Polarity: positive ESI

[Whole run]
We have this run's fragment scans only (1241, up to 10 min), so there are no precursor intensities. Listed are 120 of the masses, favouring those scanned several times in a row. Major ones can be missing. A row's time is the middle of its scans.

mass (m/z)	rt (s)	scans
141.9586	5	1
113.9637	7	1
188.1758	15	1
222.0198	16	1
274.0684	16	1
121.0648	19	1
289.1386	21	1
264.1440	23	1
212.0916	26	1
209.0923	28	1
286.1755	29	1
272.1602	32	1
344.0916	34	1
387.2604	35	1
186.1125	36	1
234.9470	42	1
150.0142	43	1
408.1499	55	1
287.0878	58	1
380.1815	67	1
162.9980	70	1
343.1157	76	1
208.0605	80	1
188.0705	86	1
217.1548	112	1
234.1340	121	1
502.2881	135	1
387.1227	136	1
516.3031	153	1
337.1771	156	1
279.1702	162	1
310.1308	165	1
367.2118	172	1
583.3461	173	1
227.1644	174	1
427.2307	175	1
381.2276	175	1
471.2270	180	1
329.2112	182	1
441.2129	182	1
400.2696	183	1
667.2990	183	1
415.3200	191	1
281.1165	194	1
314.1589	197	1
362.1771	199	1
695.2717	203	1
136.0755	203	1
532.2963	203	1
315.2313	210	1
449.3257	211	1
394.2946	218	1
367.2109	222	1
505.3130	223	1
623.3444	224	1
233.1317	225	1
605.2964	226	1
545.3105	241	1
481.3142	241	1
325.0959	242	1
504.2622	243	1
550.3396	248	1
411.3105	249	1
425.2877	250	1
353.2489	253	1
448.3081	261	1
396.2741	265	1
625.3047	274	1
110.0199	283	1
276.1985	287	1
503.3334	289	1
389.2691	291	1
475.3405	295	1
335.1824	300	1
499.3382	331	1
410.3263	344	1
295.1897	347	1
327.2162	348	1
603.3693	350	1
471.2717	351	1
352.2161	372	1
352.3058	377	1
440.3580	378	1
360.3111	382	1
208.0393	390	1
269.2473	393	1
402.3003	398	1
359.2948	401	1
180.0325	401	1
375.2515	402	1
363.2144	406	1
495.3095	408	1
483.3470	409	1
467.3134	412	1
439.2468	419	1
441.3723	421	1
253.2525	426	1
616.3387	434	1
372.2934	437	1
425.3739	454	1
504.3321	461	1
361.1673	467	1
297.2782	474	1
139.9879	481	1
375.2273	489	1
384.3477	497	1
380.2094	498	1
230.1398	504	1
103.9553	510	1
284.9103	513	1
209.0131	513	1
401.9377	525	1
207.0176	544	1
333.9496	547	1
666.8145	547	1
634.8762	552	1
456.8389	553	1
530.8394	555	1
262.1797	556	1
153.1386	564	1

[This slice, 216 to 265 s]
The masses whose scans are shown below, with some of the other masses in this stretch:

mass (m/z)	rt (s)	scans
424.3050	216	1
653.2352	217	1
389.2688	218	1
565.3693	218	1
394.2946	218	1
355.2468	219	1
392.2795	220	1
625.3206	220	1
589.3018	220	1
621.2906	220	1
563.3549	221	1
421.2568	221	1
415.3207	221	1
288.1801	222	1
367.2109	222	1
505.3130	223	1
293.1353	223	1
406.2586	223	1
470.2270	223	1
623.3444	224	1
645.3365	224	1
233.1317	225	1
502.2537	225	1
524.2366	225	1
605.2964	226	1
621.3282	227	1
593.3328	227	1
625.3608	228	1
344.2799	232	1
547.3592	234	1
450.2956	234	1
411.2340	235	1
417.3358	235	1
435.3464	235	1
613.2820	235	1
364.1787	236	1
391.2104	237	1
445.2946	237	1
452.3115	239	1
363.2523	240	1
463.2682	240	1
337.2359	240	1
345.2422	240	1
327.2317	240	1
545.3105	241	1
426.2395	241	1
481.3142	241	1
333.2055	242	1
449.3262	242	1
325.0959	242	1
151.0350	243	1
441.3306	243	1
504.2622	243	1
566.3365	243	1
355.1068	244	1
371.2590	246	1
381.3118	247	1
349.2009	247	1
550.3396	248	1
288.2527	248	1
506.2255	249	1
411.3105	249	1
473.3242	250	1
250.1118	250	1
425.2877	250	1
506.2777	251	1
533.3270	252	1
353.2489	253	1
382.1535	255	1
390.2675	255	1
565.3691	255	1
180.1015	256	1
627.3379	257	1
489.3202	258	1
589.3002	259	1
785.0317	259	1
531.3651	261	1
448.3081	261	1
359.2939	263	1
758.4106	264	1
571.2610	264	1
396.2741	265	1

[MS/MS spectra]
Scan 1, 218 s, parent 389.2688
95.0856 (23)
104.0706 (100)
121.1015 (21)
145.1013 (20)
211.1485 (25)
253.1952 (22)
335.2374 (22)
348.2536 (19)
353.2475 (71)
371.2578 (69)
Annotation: Best ion formula, uncertain: C24H37O4+. Estimated probability 0.76. Likely class: Steroids and steroid derivatives.
Annotated peaks: m/z 95.0856 C7H11+; m/z 121.1015 C9H13+; m/z 145.1013 C11H13+; m/z 211.1485 C16H19+ (loss of C8H18O4); m/z 253.1952 C19H25+ (loss of C5H12O4); m/z 335.2374 C24H31O+ (loss of 3 H2O); m/z 353.2475 C24H33O2+ (loss of 2 H2O); m/z 371.2578 C24H35O3+ (loss of H2O)

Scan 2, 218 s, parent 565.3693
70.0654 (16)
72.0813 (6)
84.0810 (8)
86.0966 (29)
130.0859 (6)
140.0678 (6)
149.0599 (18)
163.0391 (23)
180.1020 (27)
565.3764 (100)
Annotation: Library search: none. No confident formula. Small ions: 86.0966 C5H12N+, 84.0810 C5H10N+, 72.0813 C4H10N+, 70.0654 C4H8N+. Commonly read as 86.0966 (leucine or isoleucine immonium), 84.0810 (lysine or pipecolate immonium), 70.0654 (proline immonium), though other structures fit.

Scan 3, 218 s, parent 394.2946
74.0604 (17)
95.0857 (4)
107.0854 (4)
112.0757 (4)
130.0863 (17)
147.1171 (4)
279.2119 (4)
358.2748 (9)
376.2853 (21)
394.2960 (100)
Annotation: Composition C23H40NO4+; not identified further. Estimated probability 0.94.
Annotated peaks: m/z 74.0604 C3H8NO+; m/z 95.0857 C7H11+; m/z 107.0854 C8H11+; m/z 112.0757 C6H10NO+; m/z 130.0863 C6H12NO2+; m/z 147.1171 C11H15+; m/z 279.2119 C21H27+; m/z 358.2748 C23H36NO2+ (loss of 2 H2O); m/z 376.2853 C23H38NO3+ (loss of H2O); m/z 394.2960 C23H40NO4+ (precursor)

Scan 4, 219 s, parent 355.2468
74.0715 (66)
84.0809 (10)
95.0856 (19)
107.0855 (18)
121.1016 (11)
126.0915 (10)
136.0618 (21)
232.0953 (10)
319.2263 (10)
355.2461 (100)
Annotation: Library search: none. No confident formula. Losses from the precursor: 2 H2O to 319.2263. Small ions: 136.0618 C5H6N5+, 126.0915 C7H12NO+, 121.1016 C9H13+, 107.0855 C8H11+, 95.0856 C7H11+, 84.0809 C5H10N+, 74.0715 C2H8N3+. Commonly read as 136.0618 (protonated adenine), 84.0809 (lysine or pipecolate immonium), though other structures fit.

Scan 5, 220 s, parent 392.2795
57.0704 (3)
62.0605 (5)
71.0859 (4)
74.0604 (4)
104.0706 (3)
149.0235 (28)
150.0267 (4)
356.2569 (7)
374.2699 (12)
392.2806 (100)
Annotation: Composition C23H38NO4+; not identified further. Estimated probability 0.93.
Annotated peaks: m/z 57.0704 C4H9+; m/z 62.0605 C2H8NO+; m/z 71.0859 C5H11+; m/z 74.0604 C3H8NO+; m/z 104.0706 C4H10NO2+; m/z 149.0235 C8H5O3+; m/z 374.2699 C23H36NO3+ (loss of H2O); m/z 392.2806 C23H38NO4+ (precursor)

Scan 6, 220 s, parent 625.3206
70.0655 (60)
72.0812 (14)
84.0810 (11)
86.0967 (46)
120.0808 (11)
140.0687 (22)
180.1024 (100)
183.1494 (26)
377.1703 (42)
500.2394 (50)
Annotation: Ion C33H45N4O8+, likely [M+H]+ of C33H44N4O8; structure open. Estimated probability 0.79. Likely class: Tetrapyrroles and derivatives.
Annotated peaks: m/z 70.0655 C4H8N+; m/z 72.0812 C4H10N+; m/z 84.0810 C5H10N+; m/z 86.0967 C5H12N+; m/z 120.0808 C8H10N+; m/z 140.0687 C5H8N4O+•; m/z 180.1024 C10H14NO2+; m/z 183.1494 C10H19N2O+; m/z 377.1703 C19H25N2O6+; m/z 500.2394 C26H34N3O7+ (loss of C7H11NO)

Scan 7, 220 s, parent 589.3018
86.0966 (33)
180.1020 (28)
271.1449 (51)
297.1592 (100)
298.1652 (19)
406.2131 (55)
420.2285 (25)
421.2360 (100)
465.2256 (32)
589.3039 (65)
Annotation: Ion C33H41N4O6+, likely [M+H]+ of C33H40N4O6; structure open. Estimated probability 0.72. Likely class: Tetrapyrroles and derivatives.
Annotated peaks: m/z 86.0966 C5H12N+; m/z 180.1020 C10H14NO2+; m/z 271.1449 C16H19N2O2+; m/z 297.1592 C18H21N2O2+; m/z 406.2131 C24H28N3O3+ (loss of C9H13NO3); m/z 420.2285 C25H30N3O3+ (loss of C8H11NO3); m/z 589.3039 C33H41N4O6+ (precursor)
Ranked candidates for C33H40N4O6 [M+H]+: C=CC1=C(C)C(CC2=NC(=Cc3[nH]c(CC4NC(=O)C(C)=C4CC)c(C)c3CCC(=O)O)C(CCC(=O)O)=C2C)NC1=O (0.15); not listed (0.85)

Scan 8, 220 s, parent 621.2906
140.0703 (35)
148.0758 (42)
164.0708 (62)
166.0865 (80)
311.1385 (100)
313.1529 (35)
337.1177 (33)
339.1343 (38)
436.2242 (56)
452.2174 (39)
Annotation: Ion C33H41N4O8+, likely [M+H]+ of C33H40N4O8; structure open. Estimated probability 0.97.
Annotated peaks: m/z 140.0703 C7H10NO2+; m/z 148.0758 C9H10NO+; m/z 164.0708 C9H10NO2+; m/z 166.0865 C9H12NO2+; m/z 311.1385 C18H19N2O3+; m/z 313.1529 C15H23NO6+•; m/z 337.1177 C19H17N2O4+; m/z 339.1343 C19H19N2O4+; m/z 436.2242 C25H30N3O4+ (loss of C8H11NO4); m/z 452.2174 C25H30N3O5+ (loss of C8H11NO3)

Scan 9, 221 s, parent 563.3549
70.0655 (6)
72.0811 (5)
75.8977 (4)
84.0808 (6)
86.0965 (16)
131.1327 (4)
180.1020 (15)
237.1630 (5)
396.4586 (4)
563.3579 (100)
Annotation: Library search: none. No confident formula. Small ions: 86.0965 C5H12N+, 84.0808 C5H10N+, 72.0811 C4H10N+, 70.0655 C4H8N+. Commonly read as 86.0965 (leucine or isoleucine immonium), 84.0808 (lysine or pipecolate immonium), 70.0655 (proline immonium), though other structures fit.

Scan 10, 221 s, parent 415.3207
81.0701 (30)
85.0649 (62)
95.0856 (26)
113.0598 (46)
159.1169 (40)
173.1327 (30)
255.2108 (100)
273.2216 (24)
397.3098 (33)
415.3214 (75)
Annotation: Level 3: related to the [M+H-H2O]+ ion of Tigogenin, CC1CCC2(OC1)OC1CC3C4CCC5CC(O)CCC5(C)C4CCC3(C)C1C2C, with +O (+15.9949 Da). 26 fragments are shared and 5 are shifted. That gives C27H43O3+. Probably an extra oxygen (hydroxylated or oxidized form); the site is not known. The formula is firmer than the structure.
Annotated peaks: m/z 81.0701 C6H9+; m/z 85.0649 C5H9O+; m/z 95.0856 C7H11+; m/z 113.0598 C6H9O2+; m/z 159.1169 C12H15+; m/z 173.1327 C13H17+; m/z 255.2108 C19H27+ (loss of C8H16O3); m/z 397.3098 C27H41O2+ (loss of H2O); m/z 415.3214 C27H43O3+ (precursor)

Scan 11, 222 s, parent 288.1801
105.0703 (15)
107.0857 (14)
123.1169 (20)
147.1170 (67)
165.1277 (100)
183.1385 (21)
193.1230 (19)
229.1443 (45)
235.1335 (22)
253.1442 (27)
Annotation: Ion C14H26NO5+, likely [M+NH4]+ of C14H22O5; structure open. Estimated probability 0.99.
Annotated peaks: m/z 105.0703 C8H9+; m/z 107.0857 C8H11+ (loss of C6H15NO5); m/z 123.1169 C9H15+ (loss of C5H11NO5); m/z 147.1170 C11H15+; m/z 165.1277 C11H17O+ (loss of C3H9NO4); m/z 183.1385 C11H19O2+ (loss of C3H7NO3); m/z 193.1230 C12H17O2+; m/z 229.1443 C12H21O4+ (loss of C2H5NO); m/z 235.1335 C14H19O3+ (loss of 2 H2O + NH3); m/z 253.1442 C14H21O4+ (loss of H2O + NH3)

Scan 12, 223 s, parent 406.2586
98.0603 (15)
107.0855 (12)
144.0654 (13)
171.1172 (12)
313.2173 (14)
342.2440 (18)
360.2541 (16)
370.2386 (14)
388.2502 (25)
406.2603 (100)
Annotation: Composition C23H36NO5+; not identified further. Estimated probability 0.99.
Annotated peaks: m/z 98.0603 C5H8NO+; m/z 107.0855 C8H11+; m/z 144.0654 C6H10NO3+; m/z 171.1172 C13H15+; m/z 313.2173 C21H29O2+ (loss of C2H7NO3); m/z 342.2440 C22H32NO2+ (loss of CH2O2 + H2O); m/z 360.2541 C22H34NO3+ (loss of CH2O2); m/z 370.2386 C23H32NO3+ (loss of 2 H2O); m/z 388.2502 C23H34NO4+ (loss of H2O); m/z 406.2603 C23H36NO5+ (precursor)

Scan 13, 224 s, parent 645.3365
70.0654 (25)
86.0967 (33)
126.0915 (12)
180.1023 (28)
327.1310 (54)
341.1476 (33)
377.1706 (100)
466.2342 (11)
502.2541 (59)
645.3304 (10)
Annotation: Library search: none. No confident formula. Small ions: 126.0915 C7H12NO+, 86.0967 C5H12N+, 70.0654 C4H8N+. Commonly read as 86.0967 (leucine or isoleucine immonium), 70.0654 (proline immonium), though other structures fit.

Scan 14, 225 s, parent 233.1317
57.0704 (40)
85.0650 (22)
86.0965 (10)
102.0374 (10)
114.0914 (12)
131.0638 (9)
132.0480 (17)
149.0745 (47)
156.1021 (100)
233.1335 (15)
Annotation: Ion C10H21N2O2S+, likely [M+H]+ of C10H20N2O2S; structure open. Estimated probability 0.99. Likely class: Carboxylic acids and derivatives.
Annotated peaks: m/z 57.0704 C4H9+ (loss of C6H12N2O2S); m/z 85.0650 C5H9O+ (loss of C5H12N2OS); m/z 86.0965 C5H12N+ (loss of C5H9NO2S); m/z 102.0374 C4H8NS+ (loss of C6H13NO2); m/z 114.0914 C6H12NO+ (loss of C4H9NOS); m/z 131.0638 C5H11N2S+ (loss of C5H10O2); m/z 132.0480 C5H10NOS+ (loss of C5H11NO); m/z 149.0745 C5H13N2OS+ (loss of C5H8O); m/z 156.1021 C8H14NO2+ (loss of C2H7NS); m/z 233.1335 C10H21N2O2S+ (precursor)
Ranked candidates for C10H20N2O2S [M+H]+: CCC(C)C(=O)NCCC(=O)NCCS (in silico) (0.15); not listed (0.85)

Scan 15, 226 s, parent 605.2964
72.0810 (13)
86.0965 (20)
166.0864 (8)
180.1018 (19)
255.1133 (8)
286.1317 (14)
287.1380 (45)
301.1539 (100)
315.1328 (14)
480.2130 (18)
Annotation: Ion C33H41N4O7+, likely [M+H]+ of C33H40N4O7; structure open. Estimated probability 0.94. Likely class: Tetrapyrroles and derivatives.
Annotated peaks: m/z 72.0810 C4H10N+; m/z 86.0965 C5H12N+; m/z 166.0864 C9H12NO2+; m/z 180.1018 C10H14NO2+; m/z 255.1133 C15H15N2O2+; m/z 286.1317 C16H18N2O3+•; m/z 287.1380 C16H19N2O3+; m/z 301.1539 C17H21N2O3+; m/z 315.1328 C17H19N2O4+; m/z 480.2130 C26H30N3O6+ (loss of C7H11NO)

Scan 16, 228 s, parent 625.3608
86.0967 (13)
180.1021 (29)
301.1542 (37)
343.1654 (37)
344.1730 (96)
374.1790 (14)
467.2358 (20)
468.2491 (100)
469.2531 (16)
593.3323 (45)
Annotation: Ion C34H49N4O7+, likely [M+H]+ of C34H48N4O7; structure open. Estimated probability 0.94.
Annotated peaks: m/z 86.0967 C5H12N+; m/z 180.1021 C10H14NO2+; m/z 301.1542 C17H21N2O3+; m/z 343.1654 C19H23N2O4+; m/z 344.1730 C19H24N2O4+•; m/z 374.1790 C15H26N4O7+•; m/z 468.2491 C26H34N3O5+ (loss of C8H15NO2); m/z 593.3323 C33H45N4O6+ (loss of CH4O)

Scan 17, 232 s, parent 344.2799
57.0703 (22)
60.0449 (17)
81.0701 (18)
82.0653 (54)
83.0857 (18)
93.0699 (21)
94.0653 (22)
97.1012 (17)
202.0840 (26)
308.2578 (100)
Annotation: Best ion formula, uncertain: C19H38NO4+. Estimated probability 0.74.
Annotated peaks: m/z 57.0703 C4H9+; m/z 60.0449 C2H6NO+; m/z 81.0701 C6H9+; m/z 82.0653 C5H8N+; m/z 83.0857 C6H11+; m/z 93.0699 C7H9+; m/z 94.0653 C6H8N+; m/z 97.1012 C7H13+; m/z 308.2578 C19H34NO2+ (loss of 2 H2O)

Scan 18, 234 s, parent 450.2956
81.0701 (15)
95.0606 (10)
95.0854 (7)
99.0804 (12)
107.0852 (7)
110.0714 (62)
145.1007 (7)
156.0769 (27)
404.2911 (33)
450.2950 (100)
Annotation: Best ion formula, uncertain: C24H40N3O5+. Estimated probability 0.58.
Annotated peaks: m/z 81.0701 C6H9+; m/z 95.0606 C5H7N2+; m/z 95.0854 C7H11+; m/z 99.0804 C6H11O+; m/z 107.0852 C8H11+; m/z 110.0714 C5H8N3+; m/z 145.1007 C11H13+; m/z 156.0769 C6H10N3O2+; m/z 404.2911 C23H38N3O3+ (loss of CH2O2); m/z 450.2950 C24H40N3O5+ (precursor)

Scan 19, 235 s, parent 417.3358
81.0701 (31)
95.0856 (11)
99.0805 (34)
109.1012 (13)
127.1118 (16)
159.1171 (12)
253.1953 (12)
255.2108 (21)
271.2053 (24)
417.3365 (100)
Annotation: Composition C27H45O3+; not identified further. Estimated probability 1.00. Likely class: Steroids and steroid derivatives.
Annotated peaks: m/z 81.0701 C6H9+; m/z 95.0856 C7H11+; m/z 99.0805 C6H11O+; m/z 109.1012 C8H13+; m/z 127.1118 C8H15O+; m/z 159.1171 C12H15+; m/z 255.2108 C19H27+ (loss of C8H18O3); m/z 271.2053 C19H27O+ (loss of C8H18O2); m/z 417.3365 C27H45O3+ (precursor)

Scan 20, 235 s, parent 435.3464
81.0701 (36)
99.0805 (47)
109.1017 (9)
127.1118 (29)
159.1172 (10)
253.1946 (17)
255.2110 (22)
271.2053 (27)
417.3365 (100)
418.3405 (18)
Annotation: Composition C27H47O4+; not identified further. Estimated probability 1.00. Likely class: Steroids and steroid derivatives.
Annotated peaks: m/z 81.0701 C6H9+; m/z 99.0805 C6H11O+; m/z 109.1017 C8H13+; m/z 127.1118 C8H15O+; m/z 159.1172 C12H15+; m/z 417.3365 C27H45O3+ (loss of H2O)

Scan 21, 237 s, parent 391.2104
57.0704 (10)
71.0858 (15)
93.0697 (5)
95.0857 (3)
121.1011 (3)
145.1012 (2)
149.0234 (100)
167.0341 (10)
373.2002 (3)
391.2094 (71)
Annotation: Ion C20H32NaO6+, likely [M+Na]+ of C20H32O6; structure open. Estimated probability 0.95.
Annotated peaks: m/z 57.0704 C4H9+; m/z 71.0858 C5H11+; m/z 93.0697 C7H9+; m/z 149.0234 C8H5O3+; m/z 167.0341 C8H7O4+; m/z 391.2094 C20H32NaO6+ (precursor)

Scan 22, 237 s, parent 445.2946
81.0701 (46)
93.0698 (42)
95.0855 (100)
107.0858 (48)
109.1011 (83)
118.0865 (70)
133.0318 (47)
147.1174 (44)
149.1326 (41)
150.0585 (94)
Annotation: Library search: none. No confident formula. Small ions: 149.1326 C11H17+, 147.1174 C11H15+, 118.0865 C5H12NO2+, 109.1011 C8H13+, 107.0858 C8H11+, 95.0855 C7H11+, 93.0698 C7H9+, 81.0701 C6H9+.

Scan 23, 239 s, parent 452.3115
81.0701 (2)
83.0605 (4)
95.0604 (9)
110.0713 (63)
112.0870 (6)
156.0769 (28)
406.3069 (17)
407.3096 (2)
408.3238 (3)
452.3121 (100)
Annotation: Ion C24H42N3O5+, likely [M+H]+ of C24H41N3O5; structure open. Estimated probability 0.92. Likely class: Carboxylic acids and derivatives.
Annotated peaks: m/z 83.0605 C4H7N2+; m/z 95.0604 C5H7N2+; m/z 110.0713 C5H8N3+; m/z 112.0870 C5H10N3+; m/z 156.0769 C6H10N3O2+; m/z 406.3069 C23H40N3O3+ (loss of CH2O2); m/z 408.3238 C23H42N3O3+ (loss of CO2); m/z 452.3121 C24H42N3O5+ (precursor)
Ranked candidates for C24H41N3O5 [M+H]+: O=C(O)CCCCCCCCCCCCCCCCC(=O)NC(Cc1cnc[nH]1)C(=O)O (in silico) (0.09); O=C(CCCCCCCC1OC1CCCCCCCCO)NC(Cc1cnc[nH]1)C(=O)O (in silico) (0.05); not listed (0.86)

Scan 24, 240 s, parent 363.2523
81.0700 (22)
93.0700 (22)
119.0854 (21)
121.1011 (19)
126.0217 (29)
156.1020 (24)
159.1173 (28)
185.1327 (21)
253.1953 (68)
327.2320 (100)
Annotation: Composition C22H35O4+; not identified further. Estimated probability 1.00. Likely class: Steroids and steroid derivatives.
Annotated peaks: m/z 81.0700 C6H9+; m/z 93.0700 C7H9+; m/z 119.0854 C9H11+; m/z 121.1011 C9H13+; m/z 159.1173 C12H15+; m/z 185.1327 C14H17+ (loss of C8H18O4); m/z 253.1953 C19H25+; m/z 327.2320 C22H31O2+ (loss of 2 H2O)
Ranked candidates for C22H34O4 [M+H]+: CC1C(=O)OC2CC3C4CCC5CC(O)C(O)CC5(C)C4CCC3(C)C21 (0.11); CC(C(=O)O)C1CCC2C3CCC4CC(O)CCC4(C)C3C(=O)CC12C (0.06); not listed (0.83)

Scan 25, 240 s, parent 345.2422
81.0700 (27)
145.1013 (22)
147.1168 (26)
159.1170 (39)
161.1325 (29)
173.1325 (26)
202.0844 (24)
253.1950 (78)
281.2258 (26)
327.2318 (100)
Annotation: Composition C22H33O3+; not identified further. Estimated probability 1.00.
Annotated peaks: m/z 81.0700 C6H9+; m/z 145.1013 C11H13+; m/z 147.1168 C11H15+ (loss of C11H18O3); m/z 159.1170 C12H15+ (loss of C10H18O3); m/z 161.1325 C12H17+ (loss of C10H16O3); m/z 173.1325 C13H17+ (loss of C9H16O3); m/z 253.1950 C19H25+ (loss of C3H8O3); m/z 281.2258 C21H29+ (loss of CH2O2 + H2O); m/z 327.2318 C22H31O2+ (loss of H2O)

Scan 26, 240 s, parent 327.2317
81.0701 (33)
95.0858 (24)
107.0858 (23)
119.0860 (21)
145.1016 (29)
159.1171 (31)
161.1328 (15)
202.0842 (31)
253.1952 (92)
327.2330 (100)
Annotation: Composition C22H31O2+; not identified further. Estimated probability 1.00.
Annotated peaks: m/z 81.0701 C6H9+; m/z 95.0858 C7H11+; m/z 107.0858 C8H11+; m/z 119.0860 C9H11+; m/z 145.1016 C11H13+ (loss of C11H18O2); m/z 159.1171 C12H15+ (loss of C10H16O2); m/z 161.1328 C12H17+ (loss of C10H14O2); m/z 253.1952 C19H25+ (loss of C3H6O2); m/z 327.2330 C22H31O2+ (precursor)

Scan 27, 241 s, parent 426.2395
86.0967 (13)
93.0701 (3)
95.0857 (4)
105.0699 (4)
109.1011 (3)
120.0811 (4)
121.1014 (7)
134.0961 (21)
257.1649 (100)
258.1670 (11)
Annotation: Best ion formula, uncertain: C24H32N3O4+. This scan alone may not settle the call. Estimated probability 0.68.
Annotated peaks: m/z 86.0967 C5H12N+; m/z 95.0857 C7H11+; m/z 121.1014 C9H13+; m/z 134.0961 C9H12N+; m/z 257.1649 C16H21N2O+ (loss of C8H11NO3)

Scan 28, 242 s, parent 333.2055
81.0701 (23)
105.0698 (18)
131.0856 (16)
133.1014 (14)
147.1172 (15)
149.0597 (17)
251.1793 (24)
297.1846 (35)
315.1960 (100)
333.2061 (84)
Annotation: Composition C20H29O4+; not identified further. Estimated probability 1.00.
Annotated peaks: m/z 81.0701 C6H9+; m/z 105.0698 C8H9+; m/z 131.0856 C10H11+; m/z 133.1014 C10H13+; m/z 147.1172 C11H15+ (loss of C9H14O4); m/z 149.0597 C9H9O2+ (loss of C11H20O2); m/z 251.1793 C19H23+; m/z 297.1846 C20H25O2+ (loss of 2 H2O); m/z 315.1960 C20H27O3+ (loss of H2O); m/z 333.2061 C20H29O4+ (precursor)

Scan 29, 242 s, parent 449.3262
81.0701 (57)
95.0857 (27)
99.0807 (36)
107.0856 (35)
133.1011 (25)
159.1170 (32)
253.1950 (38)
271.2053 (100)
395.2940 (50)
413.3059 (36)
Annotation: Ion C27H45O5+, likely [M+H]+ of C27H44O5; structure open. Estimated probability 0.71. Likely class: Steroids and steroid derivatives.
Annotated peaks: m/z 81.0701 C6H9+; m/z 95.0857 C7H11+; m/z 99.0807 C6H11O+; m/z 107.0856 C8H11+; m/z 133.1011 C10H13+; m/z 159.1170 C12H15+; m/z 271.2053 C19H27O+ (loss of C8H18O4); m/z 395.2940 C27H39O2+ (loss of 3 H2O); m/z 413.3059 C27H41O3+ (loss of 2 H2O)

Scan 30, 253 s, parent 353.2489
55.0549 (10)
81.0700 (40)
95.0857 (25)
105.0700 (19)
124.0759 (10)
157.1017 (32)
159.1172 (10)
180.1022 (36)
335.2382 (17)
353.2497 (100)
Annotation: Best ion formula, uncertain: C24H33O2+. May be an in-source fragment. Estimated probability 0.81.
Annotated peaks: m/z 55.0549 C4H7+; m/z 81.0700 C6H9+; m/z 95.0857 C7H11+; m/z 105.0700 C8H9+; m/z 157.1017 C12H13+ (loss of C12H20O2); m/z 159.1172 C12H15+ (loss of C12H18O2); m/z 335.2382 C24H31O+ (loss of H2O); m/z 353.2497 C24H33O2+ (precursor)

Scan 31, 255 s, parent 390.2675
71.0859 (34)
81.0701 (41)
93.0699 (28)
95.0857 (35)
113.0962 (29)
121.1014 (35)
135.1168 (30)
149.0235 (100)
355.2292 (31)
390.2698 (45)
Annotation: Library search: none. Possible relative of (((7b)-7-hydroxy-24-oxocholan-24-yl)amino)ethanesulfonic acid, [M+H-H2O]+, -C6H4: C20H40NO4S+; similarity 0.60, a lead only. Tentative formulas, best first: C20H40NO4S+ 0.86. The first would be C20H39NO4S as [M+H]+. Assuming C20H40NO4S+: peaks explained: 355.2292 C20H35O3S+, 135.1168 C10H15+, 121.1014 C9H13+, 113.0962 C7H13O+, 95.0857 C7H11+, 93.0699 C7H9+, 81.0701 C6H9+, 71.0859 C5H11+.

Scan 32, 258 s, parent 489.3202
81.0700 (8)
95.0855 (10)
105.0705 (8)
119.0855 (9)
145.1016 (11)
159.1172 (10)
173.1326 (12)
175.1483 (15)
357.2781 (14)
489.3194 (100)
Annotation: Composition C29H45O6+; not identified further. Estimated probability 0.96.
Annotated peaks: m/z 81.0700 C6H9+; m/z 95.0855 C7H11+; m/z 105.0705 C8H9+; m/z 119.0855 C9H11+; m/z 145.1016 C11H13+; m/z 159.1172 C12H15+; m/z 173.1326 C13H17+; m/z 175.1483 C13H19+; m/z 357.2781 C24H37O2+ (loss of C5H8O4); m/z 489.3194 C29H45O6+ (precursor)
Ranked candidates for C29H44O6 [M+H]+: CC1(C)CCC2(C(=O)O)CCC3=C(CCC4C3(C)CCC3C4(C)CC(O)C(O)C3(C)C(=O)O)C2C1 (0.21); not listed (0.79)

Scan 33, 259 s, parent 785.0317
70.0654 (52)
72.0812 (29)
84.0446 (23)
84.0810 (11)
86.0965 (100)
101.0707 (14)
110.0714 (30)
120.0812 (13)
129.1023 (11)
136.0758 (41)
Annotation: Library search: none. No confident formula. Small ions: 136.0758 C8H10NO+, 129.1023 C6H13N2O+, 120.0812 C8H10N+, 110.0714 C5H8N3+, 101.0707 C4H9N2O+, 86.0965 C5H12N+, 84.0810 C5H10N+, 84.0446 C4H6NO+, 72.0812 C4H10N+, 70.0654 C4H8N+. Commonly read as 136.0758 (tyrosine immonium), 110.0714 (histidine immonium), 86.0965 (leucine or isoleucine immonium), though other structures fit.

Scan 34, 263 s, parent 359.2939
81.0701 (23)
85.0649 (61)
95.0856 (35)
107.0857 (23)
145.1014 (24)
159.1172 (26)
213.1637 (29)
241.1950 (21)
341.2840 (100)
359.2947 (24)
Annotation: Composition C24H39O2+; not identified further. Estimated probability 1.00. Likely class: Steroids and steroid derivatives.
Annotated peaks: m/z 81.0701 C6H9+; m/z 85.0649 C5H9O+; m/z 95.0856 C7H11+; m/z 107.0857 C8H11+; m/z 145.1014 C11H13+; m/z 159.1172 C12H15+; m/z 213.1637 C16H21+ (loss of C8H18O2); m/z 241.1950 C18H25+ (loss of C6H14O2); m/z 341.2840 C24H37O+ (loss of H2O); m/z 359.2947 C24H39O2+ (precursor)

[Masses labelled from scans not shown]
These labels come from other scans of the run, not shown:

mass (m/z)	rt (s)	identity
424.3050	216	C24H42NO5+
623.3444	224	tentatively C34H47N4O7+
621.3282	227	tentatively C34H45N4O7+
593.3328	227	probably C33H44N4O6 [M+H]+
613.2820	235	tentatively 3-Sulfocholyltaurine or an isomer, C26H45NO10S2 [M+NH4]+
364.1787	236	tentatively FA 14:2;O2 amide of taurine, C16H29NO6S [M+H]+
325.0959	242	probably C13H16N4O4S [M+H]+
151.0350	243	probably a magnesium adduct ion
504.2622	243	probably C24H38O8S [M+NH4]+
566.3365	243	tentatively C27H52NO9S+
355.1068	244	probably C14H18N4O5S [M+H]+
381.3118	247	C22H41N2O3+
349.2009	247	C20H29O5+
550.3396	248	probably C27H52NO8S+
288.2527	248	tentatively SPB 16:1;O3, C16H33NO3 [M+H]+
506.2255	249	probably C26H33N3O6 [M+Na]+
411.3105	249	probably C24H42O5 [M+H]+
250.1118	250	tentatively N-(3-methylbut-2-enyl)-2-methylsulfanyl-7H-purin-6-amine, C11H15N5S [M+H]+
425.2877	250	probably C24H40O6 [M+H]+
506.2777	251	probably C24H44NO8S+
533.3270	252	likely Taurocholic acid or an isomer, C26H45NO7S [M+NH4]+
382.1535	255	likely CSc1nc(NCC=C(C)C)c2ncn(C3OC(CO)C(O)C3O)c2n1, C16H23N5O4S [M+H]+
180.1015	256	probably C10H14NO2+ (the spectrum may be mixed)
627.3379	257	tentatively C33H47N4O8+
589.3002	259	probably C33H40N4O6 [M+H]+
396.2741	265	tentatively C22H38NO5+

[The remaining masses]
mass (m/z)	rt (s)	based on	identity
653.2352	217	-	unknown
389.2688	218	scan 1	tentatively C24H37O4+
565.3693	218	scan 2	unknown
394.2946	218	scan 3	C23H40NO4+
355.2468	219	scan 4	unknown
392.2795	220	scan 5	C23H38NO4+
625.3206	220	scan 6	probably C33H44N4O8 [M+H]+
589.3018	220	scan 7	probably C33H40N4O6 [M+H]+
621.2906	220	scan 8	probably C33H40N4O8 [M+H]+
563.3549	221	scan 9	unknown
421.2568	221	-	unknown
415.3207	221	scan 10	C27H43O3+
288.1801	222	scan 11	probably C14H22O5 [M+NH4]+
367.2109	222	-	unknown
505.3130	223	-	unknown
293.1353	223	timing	probably [M+Na]+ of the molecule that gives 288.1801 (C14H22O5)
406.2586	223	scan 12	C23H36NO5+
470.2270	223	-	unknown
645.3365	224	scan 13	unknown
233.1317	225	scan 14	probably C10H20N2O2S [M+H]+
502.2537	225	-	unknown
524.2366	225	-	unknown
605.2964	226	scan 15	probably C33H40N4O7 [M+H]+
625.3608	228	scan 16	probably C34H48N4O7 [M+H]+
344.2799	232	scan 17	tentatively C19H38NO4+
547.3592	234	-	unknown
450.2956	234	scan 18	tentatively C24H40N3O5+
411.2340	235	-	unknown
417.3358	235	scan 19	C27H45O3+
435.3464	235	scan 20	C27H47O4+
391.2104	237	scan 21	probably C20H32O6 [M+Na]+
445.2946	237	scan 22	unknown
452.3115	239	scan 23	probably C24H41N3O5 [M+H]+
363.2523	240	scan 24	C22H35O4+
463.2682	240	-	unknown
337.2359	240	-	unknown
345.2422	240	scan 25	C22H33O3+
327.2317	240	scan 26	C22H31O2+
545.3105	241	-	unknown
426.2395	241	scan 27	tentatively C24H32N3O4+
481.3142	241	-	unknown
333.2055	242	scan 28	C20H29O4+
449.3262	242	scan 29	probably C27H44O5 [M+H]+
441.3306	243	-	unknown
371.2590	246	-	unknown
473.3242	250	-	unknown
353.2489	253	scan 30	tentatively C24H33O2+
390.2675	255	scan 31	unknown
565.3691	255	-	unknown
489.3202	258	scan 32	C29H45O6+
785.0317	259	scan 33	unknown
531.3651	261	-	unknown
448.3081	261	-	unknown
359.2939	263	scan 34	C24H39O2+
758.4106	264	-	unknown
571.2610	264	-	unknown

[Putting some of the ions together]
- At 222 s, 2 masses probably come from one molecule, C14H22O5: 288.1801 [M+NH4]+ and 293.1353 [M+Na]+.